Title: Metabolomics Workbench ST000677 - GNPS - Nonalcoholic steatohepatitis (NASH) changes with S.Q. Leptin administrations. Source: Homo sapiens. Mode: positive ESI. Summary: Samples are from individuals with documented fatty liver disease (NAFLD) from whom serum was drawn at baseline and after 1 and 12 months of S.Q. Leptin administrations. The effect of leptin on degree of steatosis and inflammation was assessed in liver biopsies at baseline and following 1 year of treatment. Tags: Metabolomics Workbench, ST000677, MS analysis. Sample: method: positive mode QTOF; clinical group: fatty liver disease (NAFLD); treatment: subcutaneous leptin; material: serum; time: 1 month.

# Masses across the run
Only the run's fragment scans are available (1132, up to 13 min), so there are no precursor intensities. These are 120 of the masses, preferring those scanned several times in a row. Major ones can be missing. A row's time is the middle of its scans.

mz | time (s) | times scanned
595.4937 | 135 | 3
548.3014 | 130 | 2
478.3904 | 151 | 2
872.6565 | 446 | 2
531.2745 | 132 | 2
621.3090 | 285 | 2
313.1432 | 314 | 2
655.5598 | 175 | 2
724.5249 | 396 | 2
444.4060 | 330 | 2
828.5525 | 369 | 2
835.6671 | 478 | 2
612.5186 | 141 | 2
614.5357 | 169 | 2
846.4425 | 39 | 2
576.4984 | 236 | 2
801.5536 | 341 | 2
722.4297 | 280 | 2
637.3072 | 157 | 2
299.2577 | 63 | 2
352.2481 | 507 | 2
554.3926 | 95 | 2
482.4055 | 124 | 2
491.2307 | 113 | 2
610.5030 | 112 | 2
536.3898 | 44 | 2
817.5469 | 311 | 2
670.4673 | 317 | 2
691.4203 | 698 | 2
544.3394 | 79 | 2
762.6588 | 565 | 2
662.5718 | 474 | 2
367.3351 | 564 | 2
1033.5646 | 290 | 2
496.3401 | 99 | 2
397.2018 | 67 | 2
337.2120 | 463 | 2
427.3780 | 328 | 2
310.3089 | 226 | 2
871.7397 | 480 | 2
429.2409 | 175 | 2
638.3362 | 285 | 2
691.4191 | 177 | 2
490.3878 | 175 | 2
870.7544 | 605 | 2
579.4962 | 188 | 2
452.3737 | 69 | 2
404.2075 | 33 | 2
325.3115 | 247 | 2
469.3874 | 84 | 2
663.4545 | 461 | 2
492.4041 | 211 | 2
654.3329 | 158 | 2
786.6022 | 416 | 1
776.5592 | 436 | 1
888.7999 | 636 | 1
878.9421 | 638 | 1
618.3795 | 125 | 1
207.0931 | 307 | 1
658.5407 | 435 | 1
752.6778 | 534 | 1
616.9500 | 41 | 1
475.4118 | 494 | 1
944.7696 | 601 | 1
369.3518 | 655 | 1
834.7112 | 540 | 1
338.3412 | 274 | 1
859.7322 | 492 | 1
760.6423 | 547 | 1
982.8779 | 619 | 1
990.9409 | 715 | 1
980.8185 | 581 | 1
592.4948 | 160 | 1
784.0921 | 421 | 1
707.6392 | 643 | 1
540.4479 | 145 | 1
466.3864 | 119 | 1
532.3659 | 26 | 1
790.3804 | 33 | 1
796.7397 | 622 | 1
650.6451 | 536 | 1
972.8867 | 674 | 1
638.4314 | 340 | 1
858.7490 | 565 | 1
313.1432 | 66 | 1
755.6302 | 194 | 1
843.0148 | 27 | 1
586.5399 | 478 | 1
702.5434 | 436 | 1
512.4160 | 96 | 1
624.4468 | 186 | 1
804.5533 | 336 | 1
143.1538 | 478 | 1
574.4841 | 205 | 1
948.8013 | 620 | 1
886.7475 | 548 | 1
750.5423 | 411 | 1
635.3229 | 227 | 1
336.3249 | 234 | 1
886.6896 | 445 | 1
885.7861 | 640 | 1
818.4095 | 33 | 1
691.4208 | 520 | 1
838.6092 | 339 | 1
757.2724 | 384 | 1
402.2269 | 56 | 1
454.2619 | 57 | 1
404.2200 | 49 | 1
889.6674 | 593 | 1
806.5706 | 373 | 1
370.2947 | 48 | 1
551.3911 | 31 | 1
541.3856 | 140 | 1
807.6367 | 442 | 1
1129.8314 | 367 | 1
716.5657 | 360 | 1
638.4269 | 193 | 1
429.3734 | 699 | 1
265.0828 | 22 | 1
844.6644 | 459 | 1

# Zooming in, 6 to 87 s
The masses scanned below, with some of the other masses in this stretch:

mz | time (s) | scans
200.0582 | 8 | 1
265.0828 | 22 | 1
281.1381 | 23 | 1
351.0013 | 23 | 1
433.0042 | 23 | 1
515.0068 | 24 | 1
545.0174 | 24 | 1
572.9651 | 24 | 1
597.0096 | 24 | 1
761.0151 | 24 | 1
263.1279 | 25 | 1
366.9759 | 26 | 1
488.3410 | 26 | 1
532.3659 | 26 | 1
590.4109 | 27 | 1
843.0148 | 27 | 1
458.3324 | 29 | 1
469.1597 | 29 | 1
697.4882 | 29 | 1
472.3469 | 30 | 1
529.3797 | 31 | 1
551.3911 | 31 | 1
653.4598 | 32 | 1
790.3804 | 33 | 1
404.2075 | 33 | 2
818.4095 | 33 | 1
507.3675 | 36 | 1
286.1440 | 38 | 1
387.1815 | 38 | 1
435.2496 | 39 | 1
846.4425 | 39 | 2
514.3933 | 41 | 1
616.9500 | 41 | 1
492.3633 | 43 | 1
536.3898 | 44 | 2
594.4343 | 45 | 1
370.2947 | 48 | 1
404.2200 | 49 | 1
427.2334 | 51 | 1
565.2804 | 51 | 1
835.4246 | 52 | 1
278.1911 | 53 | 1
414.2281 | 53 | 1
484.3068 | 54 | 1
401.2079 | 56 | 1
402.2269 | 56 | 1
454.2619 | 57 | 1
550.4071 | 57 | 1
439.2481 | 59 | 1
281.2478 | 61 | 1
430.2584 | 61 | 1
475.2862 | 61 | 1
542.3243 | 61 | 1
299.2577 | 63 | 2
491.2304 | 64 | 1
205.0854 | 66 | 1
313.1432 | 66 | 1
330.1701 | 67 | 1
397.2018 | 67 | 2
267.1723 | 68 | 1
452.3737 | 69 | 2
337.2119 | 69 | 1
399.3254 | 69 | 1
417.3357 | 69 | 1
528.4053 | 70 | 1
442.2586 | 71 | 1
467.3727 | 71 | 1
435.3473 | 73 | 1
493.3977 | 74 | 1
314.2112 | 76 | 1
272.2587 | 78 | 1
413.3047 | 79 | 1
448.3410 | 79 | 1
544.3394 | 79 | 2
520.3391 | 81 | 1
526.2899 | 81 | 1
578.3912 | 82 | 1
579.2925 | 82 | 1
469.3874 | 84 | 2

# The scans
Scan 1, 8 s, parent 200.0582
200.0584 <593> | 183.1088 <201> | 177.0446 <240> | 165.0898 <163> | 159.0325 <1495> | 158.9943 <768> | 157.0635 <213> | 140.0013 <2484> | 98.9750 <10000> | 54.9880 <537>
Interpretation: Probably not a sample metabolite as such: calcium adduct ion, CaC7H14NO3+. (p = 0.58)

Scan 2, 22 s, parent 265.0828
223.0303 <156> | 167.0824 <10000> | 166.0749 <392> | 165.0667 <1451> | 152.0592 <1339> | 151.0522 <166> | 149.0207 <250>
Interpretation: Formula candidates: C10H18O6P+ 0.30. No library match.

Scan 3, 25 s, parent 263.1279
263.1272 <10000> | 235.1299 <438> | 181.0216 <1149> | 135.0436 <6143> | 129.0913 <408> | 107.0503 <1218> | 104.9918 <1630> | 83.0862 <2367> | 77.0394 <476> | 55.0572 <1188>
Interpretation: Tentative composition C15H19O4+. This ion alone may not settle the call. (p = 0.85).
Fragment ions:
  263.1272 C15H19O4+ precursor
  135.0436 C8H7O2+ loss of C7H12O2
  129.0913 C7H13O2+ loss of C8H6O2
  83.0862 C6H11+ loss of C9H8O4
  77.0394 C6H5+ loss of C9H14O4

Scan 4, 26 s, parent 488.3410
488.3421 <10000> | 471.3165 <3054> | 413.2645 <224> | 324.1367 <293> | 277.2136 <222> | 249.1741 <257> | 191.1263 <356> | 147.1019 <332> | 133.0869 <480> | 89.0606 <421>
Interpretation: Small ions: 147.1019 C7H15O3+, 89.0606 C4H9O2+. No confident formula. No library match.

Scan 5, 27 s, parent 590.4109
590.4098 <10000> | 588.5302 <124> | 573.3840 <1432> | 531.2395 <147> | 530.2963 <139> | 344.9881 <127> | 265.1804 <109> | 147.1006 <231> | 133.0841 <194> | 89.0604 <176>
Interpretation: Mass differences fit NH3 to 573.3840. Small ions: 89.0604 C4H9O2+. No confident formula. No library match.

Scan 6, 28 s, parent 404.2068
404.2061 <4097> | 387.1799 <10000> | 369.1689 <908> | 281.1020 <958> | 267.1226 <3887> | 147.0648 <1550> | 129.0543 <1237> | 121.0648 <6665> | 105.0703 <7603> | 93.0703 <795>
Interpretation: Likely formula C22H26O6 ([M+NH4]+, ion C22H30NO6+). (p = 0.99).
Possible structures for C22H26O6 [M+NH4]+ (probability):
  Cc1ccc(C2OC3COC(c4ccc(C)cc4)OC3C(C(O)CO)O2)cc1: 47%
  Cc1cccc(C2OC3COC(c4cccc(C)c4)OC3C(C(O)CO)O2)c1: 6%
  Cc1ccccc1C1OC2COC(c3ccccc3C)OC2C(C(O)CO)O1: 5%
  Cc1ccc(C2OCC(C3OC(c4ccc(C)cc4)OC3C(O)CO)O2)cc1: 4%
  other: 38%
Fragment ions:
  404.2061 C22H30NO6+ precursor
  387.1799 C22H27O6+ loss of NH3
  369.1689 C22H25O5+ loss of H2O + NH3
  281.1020 C14H17O6+ loss of C8H13N
  267.1226 C14H19O5+ loss of C8H11NO
  147.0648 C6H11O4+
  129.0543 C6H9O3+
  121.0648 C8H9O+
  105.0703 C8H9+
  93.0703 C7H9+

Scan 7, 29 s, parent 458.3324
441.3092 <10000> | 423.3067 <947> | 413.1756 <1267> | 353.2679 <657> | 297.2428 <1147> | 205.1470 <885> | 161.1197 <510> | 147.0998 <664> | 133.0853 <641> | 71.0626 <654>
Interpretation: Formula candidates: C25H45N3NaO3+ 0.15. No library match.

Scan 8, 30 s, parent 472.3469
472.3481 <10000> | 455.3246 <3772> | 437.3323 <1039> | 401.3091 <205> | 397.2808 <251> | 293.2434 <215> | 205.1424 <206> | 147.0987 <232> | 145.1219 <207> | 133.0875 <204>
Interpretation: Tentative composition C22H50NO9+. This spectrum alone may not be enough to confirm it.

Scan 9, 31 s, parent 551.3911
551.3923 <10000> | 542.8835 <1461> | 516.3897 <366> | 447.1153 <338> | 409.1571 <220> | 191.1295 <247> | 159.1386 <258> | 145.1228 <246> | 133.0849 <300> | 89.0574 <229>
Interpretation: Small ions: 159.1386 C9H19O2+, 145.1228 C8H17O2+. No confident formula. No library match.

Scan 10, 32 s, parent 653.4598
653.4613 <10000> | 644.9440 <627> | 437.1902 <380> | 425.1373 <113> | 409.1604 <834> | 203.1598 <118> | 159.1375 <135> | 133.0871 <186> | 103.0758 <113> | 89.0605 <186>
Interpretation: Small ions: 103.0758 C5H11O2+, 89.0605 C4H9O2+. Commonly read as 89.0605 (polyethylene glycol unit), though other structures fit. No confident formula. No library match.

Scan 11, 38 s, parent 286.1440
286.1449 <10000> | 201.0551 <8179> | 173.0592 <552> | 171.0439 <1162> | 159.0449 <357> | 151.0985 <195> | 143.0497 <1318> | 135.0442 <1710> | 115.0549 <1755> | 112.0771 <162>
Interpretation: Piperine, C17H19NO3, [M+H]+, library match (level 2). SMILES O=C(C=CC=Cc1ccc2c(c1)OCO2)N1CCCCC1. Class: Alkaloids and derivatives.
Fragment ions:
  286.1449 C17H20NO3+ precursor
  201.0551 C12H9O3+ loss of C5H11N
  173.0592 C11H9O2+ loss of C6H11NO
  171.0439 C11H7O2+ loss of C6H13NO
  159.0449 C10H7O2+ loss of C7H13NO
  143.0497 C10H7O+ loss of C7H13NO2
  135.0442 C8H7O2+ loss of C9H13NO
  115.0549 C9H7+ loss of C8H13NO3

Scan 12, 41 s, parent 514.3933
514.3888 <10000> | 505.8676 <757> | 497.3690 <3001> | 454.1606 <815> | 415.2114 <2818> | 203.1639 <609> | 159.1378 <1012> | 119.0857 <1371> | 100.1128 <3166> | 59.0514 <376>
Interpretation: Small ions: 119.0857 C9H11+, 100.1128 C6H14N+. No confident formula. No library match.

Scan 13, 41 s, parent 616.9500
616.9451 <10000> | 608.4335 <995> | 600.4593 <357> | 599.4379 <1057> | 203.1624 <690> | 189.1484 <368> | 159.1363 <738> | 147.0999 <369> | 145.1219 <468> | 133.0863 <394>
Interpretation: Small ions: 133.0863 C6H13O3+. Commonly read as 133.0863 (polyethylene glycol unit), though other structures fit. No confident formula. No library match.

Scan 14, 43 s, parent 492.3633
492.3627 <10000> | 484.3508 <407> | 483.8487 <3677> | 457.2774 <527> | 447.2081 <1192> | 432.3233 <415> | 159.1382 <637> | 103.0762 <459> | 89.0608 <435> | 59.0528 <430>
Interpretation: Small ions: 159.1382 C9H19O2+. No confident formula. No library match.

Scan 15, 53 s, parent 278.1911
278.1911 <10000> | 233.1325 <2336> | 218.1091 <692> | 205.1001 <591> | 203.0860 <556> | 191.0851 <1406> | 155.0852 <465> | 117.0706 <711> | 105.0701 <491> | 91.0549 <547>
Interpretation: The ion is C20H24N+. (p = 1.00). Class: Dibenzocycloheptenes.
Fragment ions:
  278.1911 C20H24N+ precursor
  233.1325 C18H17+ loss of C2H7N
  218.1091 C17H14+•
  205.1001 C16H13+ loss of C4H11N
  191.0851 C15H11+ loss of C5H13N
  155.0852 C12H11+ loss of C8H13N
  117.0706 C9H9+ loss of C11H15N
  105.0701 C8H9+ loss of C12H15N
  91.0549 C7H7+ loss of C13H17N

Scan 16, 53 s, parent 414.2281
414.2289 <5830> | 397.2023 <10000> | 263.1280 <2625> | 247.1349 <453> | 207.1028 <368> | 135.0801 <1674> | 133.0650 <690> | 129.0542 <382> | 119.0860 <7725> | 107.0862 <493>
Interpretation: Likely formula C24H28O5 ([M+NH4]+, ion C24H32NO5+). (p = 0.88).
Fragment ions:
  414.2289 C24H32NO5+ precursor
  397.2023 C24H29O5+ loss of NH3
  263.1280 C15H19O4+ loss of C9H13NO
  135.0801 C9H11O+
  133.0650 C9H9O+
  119.0860 C9H11+
  107.0862 C8H11+

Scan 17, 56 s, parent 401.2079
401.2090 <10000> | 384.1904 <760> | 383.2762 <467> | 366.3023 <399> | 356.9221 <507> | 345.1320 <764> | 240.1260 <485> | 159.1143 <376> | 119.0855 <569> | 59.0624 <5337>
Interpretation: Small ions: 119.0855 C9H11+. No confident formula. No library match.

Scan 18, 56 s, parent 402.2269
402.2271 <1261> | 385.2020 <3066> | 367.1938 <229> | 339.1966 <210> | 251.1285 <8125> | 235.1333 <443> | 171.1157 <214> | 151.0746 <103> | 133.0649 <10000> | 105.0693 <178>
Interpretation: Tentative composition C23H32NO5+. (p = 0.67).
Fragment ions:
  402.2271 C23H32NO5+ precursor
  385.2020 C23H29O5+ loss of NH3
  251.1285 C14H19O4+ loss of C9H13NO
  235.1333 C14H19O3+ loss of C9H13NO2
  133.0649 C9H9O+

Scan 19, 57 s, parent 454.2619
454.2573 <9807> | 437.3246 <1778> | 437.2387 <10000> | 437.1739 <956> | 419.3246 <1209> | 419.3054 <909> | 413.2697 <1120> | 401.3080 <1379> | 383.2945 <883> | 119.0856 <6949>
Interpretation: Small ions: 119.0856 C9H11+. No confident formula. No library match.

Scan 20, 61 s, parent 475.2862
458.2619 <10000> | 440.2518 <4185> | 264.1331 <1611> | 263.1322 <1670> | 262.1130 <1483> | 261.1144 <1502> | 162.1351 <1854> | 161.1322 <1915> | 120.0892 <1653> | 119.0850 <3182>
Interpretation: Small ions: 161.1322 C12H17+, 119.0850 C9H11+. No confident formula. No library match.

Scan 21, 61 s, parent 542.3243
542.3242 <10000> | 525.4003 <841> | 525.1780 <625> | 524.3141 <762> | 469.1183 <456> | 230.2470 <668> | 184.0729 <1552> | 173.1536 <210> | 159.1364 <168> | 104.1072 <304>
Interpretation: lysophosphatidylcholine; LPC 20:5; C28H48NO7P; [M+H]+. Double-bond position and branching are not determined.
Fragment ions:
  542.3242 C28H49NO7P+ precursor
  524.3141 C28H47NO6P+ loss of H2O
  230.2470 C14H32NO+
  184.0729 C5H15NO4P+
  173.1536 C10H21O2+
  104.1072 C5H14NO+

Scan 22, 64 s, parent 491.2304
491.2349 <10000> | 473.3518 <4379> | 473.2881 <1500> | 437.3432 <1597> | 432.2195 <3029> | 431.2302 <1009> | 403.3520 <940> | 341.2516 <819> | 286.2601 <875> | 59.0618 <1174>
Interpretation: No confident formula. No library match.

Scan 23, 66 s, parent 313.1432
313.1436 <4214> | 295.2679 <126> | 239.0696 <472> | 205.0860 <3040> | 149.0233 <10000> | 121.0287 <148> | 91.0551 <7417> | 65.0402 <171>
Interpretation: The ion is C19H21O4+. (p = 1.00). Class: Benzene and substituted derivatives.
Fragment ions:
  313.1436 C19H21O4+ precursor
  239.0696 C15H11O3+ loss of C4H10O
  205.0860 C12H13O3+ loss of C7H8O
  149.0233 C8H5O3+ loss of C11H16O
  91.0551 C7H7+

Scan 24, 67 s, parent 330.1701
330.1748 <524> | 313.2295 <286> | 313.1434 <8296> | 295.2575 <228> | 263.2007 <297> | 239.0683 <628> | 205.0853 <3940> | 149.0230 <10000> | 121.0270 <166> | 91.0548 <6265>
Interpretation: [M+NH4]+ of C19H20O4: Benzyl butyl phthalate, CCCCOC(=O)c1ccccc1C(=O)OCc1ccccc1, or an isomer much like it. (p = 0.99). Class: Benzene and substituted derivatives.
Fragment ions:
  313.1434 C19H21O4+ loss of NH3
  205.0853 C12H13O3+ loss of C7H11NO
  149.0230 C8H5O3+ loss of C11H19NO
  91.0548 C7H7+

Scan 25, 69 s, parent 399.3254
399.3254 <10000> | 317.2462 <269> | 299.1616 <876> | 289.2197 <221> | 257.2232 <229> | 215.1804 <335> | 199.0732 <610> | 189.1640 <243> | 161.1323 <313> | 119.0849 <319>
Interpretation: The ion is C27H43O2+.

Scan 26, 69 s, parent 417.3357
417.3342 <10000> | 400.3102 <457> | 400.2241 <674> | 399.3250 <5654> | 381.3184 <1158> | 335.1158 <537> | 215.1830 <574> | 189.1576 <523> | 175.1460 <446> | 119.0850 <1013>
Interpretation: The ion is C27H45O3+. (p = 0.98).
Fragment ions:
  417.3342 C27H45O3+ precursor
  399.3250 C27H43O2+ loss of H2O
  119.0850 C9H11+

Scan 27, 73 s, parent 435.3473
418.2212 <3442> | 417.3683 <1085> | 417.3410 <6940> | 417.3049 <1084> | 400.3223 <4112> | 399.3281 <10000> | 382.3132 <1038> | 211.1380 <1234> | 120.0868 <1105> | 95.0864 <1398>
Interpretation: Likely formula C27H46O4 ([M+H]+, ion C27H47O4+).

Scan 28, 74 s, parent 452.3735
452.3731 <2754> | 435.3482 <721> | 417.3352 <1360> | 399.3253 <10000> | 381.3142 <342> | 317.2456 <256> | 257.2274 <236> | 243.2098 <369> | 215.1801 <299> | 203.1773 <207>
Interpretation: Appears at about the same time as scan 27, and the two masses fit one molecule, C27H46O4, as [M+H]+ there and [M+NH4]+ here. The ion is then C27H50NO4+.
Fragment ions:
  452.3731 C27H50NO4+ precursor
  417.3352 C27H45O3+ loss of H2O + NH3
  399.3253 C27H43O2+ loss of 2 H2O + NH3
  381.3142 C27H41O+
  243.2098 C18H27+
  215.1801 C16H23+

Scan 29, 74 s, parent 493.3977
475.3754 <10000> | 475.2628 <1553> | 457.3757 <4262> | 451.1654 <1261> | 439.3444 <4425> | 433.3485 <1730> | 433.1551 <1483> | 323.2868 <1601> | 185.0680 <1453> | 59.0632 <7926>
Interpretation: Mass differences fit 2 H2O to 457.3757. No confident formula. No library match.

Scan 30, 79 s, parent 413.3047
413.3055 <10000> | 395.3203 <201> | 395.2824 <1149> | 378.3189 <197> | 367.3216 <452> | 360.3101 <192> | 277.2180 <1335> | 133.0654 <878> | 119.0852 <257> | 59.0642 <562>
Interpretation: Tentative composition C27H41O3+.

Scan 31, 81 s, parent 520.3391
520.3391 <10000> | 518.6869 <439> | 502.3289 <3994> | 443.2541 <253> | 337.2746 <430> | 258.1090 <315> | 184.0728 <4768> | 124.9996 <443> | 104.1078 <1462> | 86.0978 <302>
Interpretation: Level 3: LPC 18:2 | C26H50NO7P | [M+H]+. The chain is known only by its carbons and double bonds.
Fragment ions:
  520.3391 C26H51NO7P+ precursor
  502.3289 C26H49NO6P+ loss of H2O
  443.2541 C23H40O6P+
  337.2746 C21H37O3+ loss of C5H14NO4P
  258.1090 C8H21NO6P+
  184.0728 C5H15NO4P+
  124.9996 C2H6O4P+
  104.1078 C5H14NO+

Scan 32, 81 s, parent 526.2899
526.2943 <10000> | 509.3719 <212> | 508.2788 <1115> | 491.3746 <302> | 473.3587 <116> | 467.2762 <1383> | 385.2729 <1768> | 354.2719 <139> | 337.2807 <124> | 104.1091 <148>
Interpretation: LPE 22:6, C27H44NO7P, [M+H]+; lysophosphatidylethanolamine by its class-specific fragments.
Fragment ions:
  526.2943 C27H45NO7P+ precursor
  385.2729 C25H37O3+ loss of C2H8NO4P

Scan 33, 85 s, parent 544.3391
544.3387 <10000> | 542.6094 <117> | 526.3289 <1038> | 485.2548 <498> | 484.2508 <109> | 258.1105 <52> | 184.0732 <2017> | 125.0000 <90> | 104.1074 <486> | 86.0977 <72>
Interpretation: Lipid: LPC 20:4 (C28H50NO7P, [M+H]+). The chain is known only by its carbons and double bonds.
Fragment ions:
  544.3387 C28H51NO7P+ precursor
  526.3289 C28H49NO6P+ loss of H2O
  184.0732 C5H15NO4P+
  125.0000 C2H6O4P+
  104.1074 C5H14NO+

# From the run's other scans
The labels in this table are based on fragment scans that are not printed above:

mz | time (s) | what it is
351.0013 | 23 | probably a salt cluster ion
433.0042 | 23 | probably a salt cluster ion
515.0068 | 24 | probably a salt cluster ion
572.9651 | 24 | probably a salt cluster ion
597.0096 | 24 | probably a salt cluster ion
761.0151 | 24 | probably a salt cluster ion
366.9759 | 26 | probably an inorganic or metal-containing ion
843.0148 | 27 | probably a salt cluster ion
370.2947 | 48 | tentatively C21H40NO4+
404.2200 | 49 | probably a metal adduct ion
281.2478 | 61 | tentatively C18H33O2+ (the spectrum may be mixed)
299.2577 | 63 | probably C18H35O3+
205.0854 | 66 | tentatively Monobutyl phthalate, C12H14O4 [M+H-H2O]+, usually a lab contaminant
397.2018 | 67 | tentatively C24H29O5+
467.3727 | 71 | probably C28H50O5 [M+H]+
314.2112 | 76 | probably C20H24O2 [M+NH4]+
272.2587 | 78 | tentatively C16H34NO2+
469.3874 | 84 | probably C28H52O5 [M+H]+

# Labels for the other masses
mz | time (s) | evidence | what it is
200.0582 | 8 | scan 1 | probably a calcium adduct ion
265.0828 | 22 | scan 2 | unknown
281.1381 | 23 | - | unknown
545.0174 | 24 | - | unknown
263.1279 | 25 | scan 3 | tentatively C15H19O4+
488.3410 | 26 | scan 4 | unknown
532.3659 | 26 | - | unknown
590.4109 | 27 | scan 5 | unknown
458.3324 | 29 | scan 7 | unknown
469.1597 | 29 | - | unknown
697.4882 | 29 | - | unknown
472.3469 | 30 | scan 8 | tentatively C22H50NO9+
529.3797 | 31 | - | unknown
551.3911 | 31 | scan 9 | unknown
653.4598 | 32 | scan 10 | unknown
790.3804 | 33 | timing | probably [2M+NH4]+ of the molecule that gives 404.2075 (C22H26O6)
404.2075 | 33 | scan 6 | probably C22H26O6 [M+NH4]+
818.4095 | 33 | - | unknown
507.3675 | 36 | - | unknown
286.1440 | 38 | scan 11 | putatively Piperine, C17H19NO3 [M+H]+
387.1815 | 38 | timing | probably [M+H]+ of the molecule that gives 404.2075 (C22H26O6)
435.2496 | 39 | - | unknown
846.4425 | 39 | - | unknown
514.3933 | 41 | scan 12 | unknown
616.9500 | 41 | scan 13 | unknown
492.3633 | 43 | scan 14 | unknown
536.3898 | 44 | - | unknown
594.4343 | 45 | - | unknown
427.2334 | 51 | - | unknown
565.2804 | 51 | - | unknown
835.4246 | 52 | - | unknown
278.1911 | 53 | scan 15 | C20H24N+
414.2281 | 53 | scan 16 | probably C24H28O5 [M+NH4]+
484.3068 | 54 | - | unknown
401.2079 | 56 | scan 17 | unknown
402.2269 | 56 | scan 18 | tentatively C23H32NO5+
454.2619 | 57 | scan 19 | unknown
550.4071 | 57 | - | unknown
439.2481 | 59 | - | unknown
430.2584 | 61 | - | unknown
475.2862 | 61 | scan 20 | unknown
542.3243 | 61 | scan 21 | LPC 20:5, C28H48NO7P [M+H]+
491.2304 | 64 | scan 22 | unknown
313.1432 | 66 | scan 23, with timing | probably [M+H]+ of the molecule that gives 330.1701 (Benzyl butyl phthalate or an isomer), usually a lab contaminant
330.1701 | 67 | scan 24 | Benzyl butyl phthalate or an isomer, C19H20O4 [M+NH4]+, usually a lab contaminant
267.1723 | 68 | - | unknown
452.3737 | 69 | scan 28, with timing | probably [M+NH4]+ of the molecule that gives 435.3473 (C27H46O4)
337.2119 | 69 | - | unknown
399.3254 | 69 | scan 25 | probably C27H43O2+
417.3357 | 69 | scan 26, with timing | probably [M+H-H2O]+ of the molecule that gives 435.3473 (C27H46O4)
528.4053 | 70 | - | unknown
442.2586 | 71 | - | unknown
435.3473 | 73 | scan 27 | probably C27H46O4 [M+H]+
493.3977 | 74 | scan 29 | unknown
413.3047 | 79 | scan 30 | tentatively C27H41O3+
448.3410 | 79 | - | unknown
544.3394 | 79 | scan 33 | LPC 20:4, C28H50NO7P [M+H]+
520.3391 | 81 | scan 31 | LPC 18:2, C26H50NO7P [M+H]+
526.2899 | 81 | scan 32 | LPE 22:6, C27H44NO7P [M+H]+
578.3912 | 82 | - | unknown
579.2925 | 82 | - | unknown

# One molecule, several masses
- At 33 s, 3 masses probably come from one molecule, C22H26O6: 404.2075 [M+NH4]+, 387.1815 [M+H]+ and 790.3804 [2M+NH4]+.
- At 67 s, 2 masses probably come from one molecule, Benzyl butyl phthalate or an isomer (C19H20O4), usually a lab contaminant: 330.1701 [M+NH4]+ and 313.1432 [M+H]+.
- At 73 s, 3 masses probably come from one molecule, C27H46O4: 435.3473 [M+H]+, 452.3737 [M+NH4]+ and 417.3357 [M+H-H2O]+.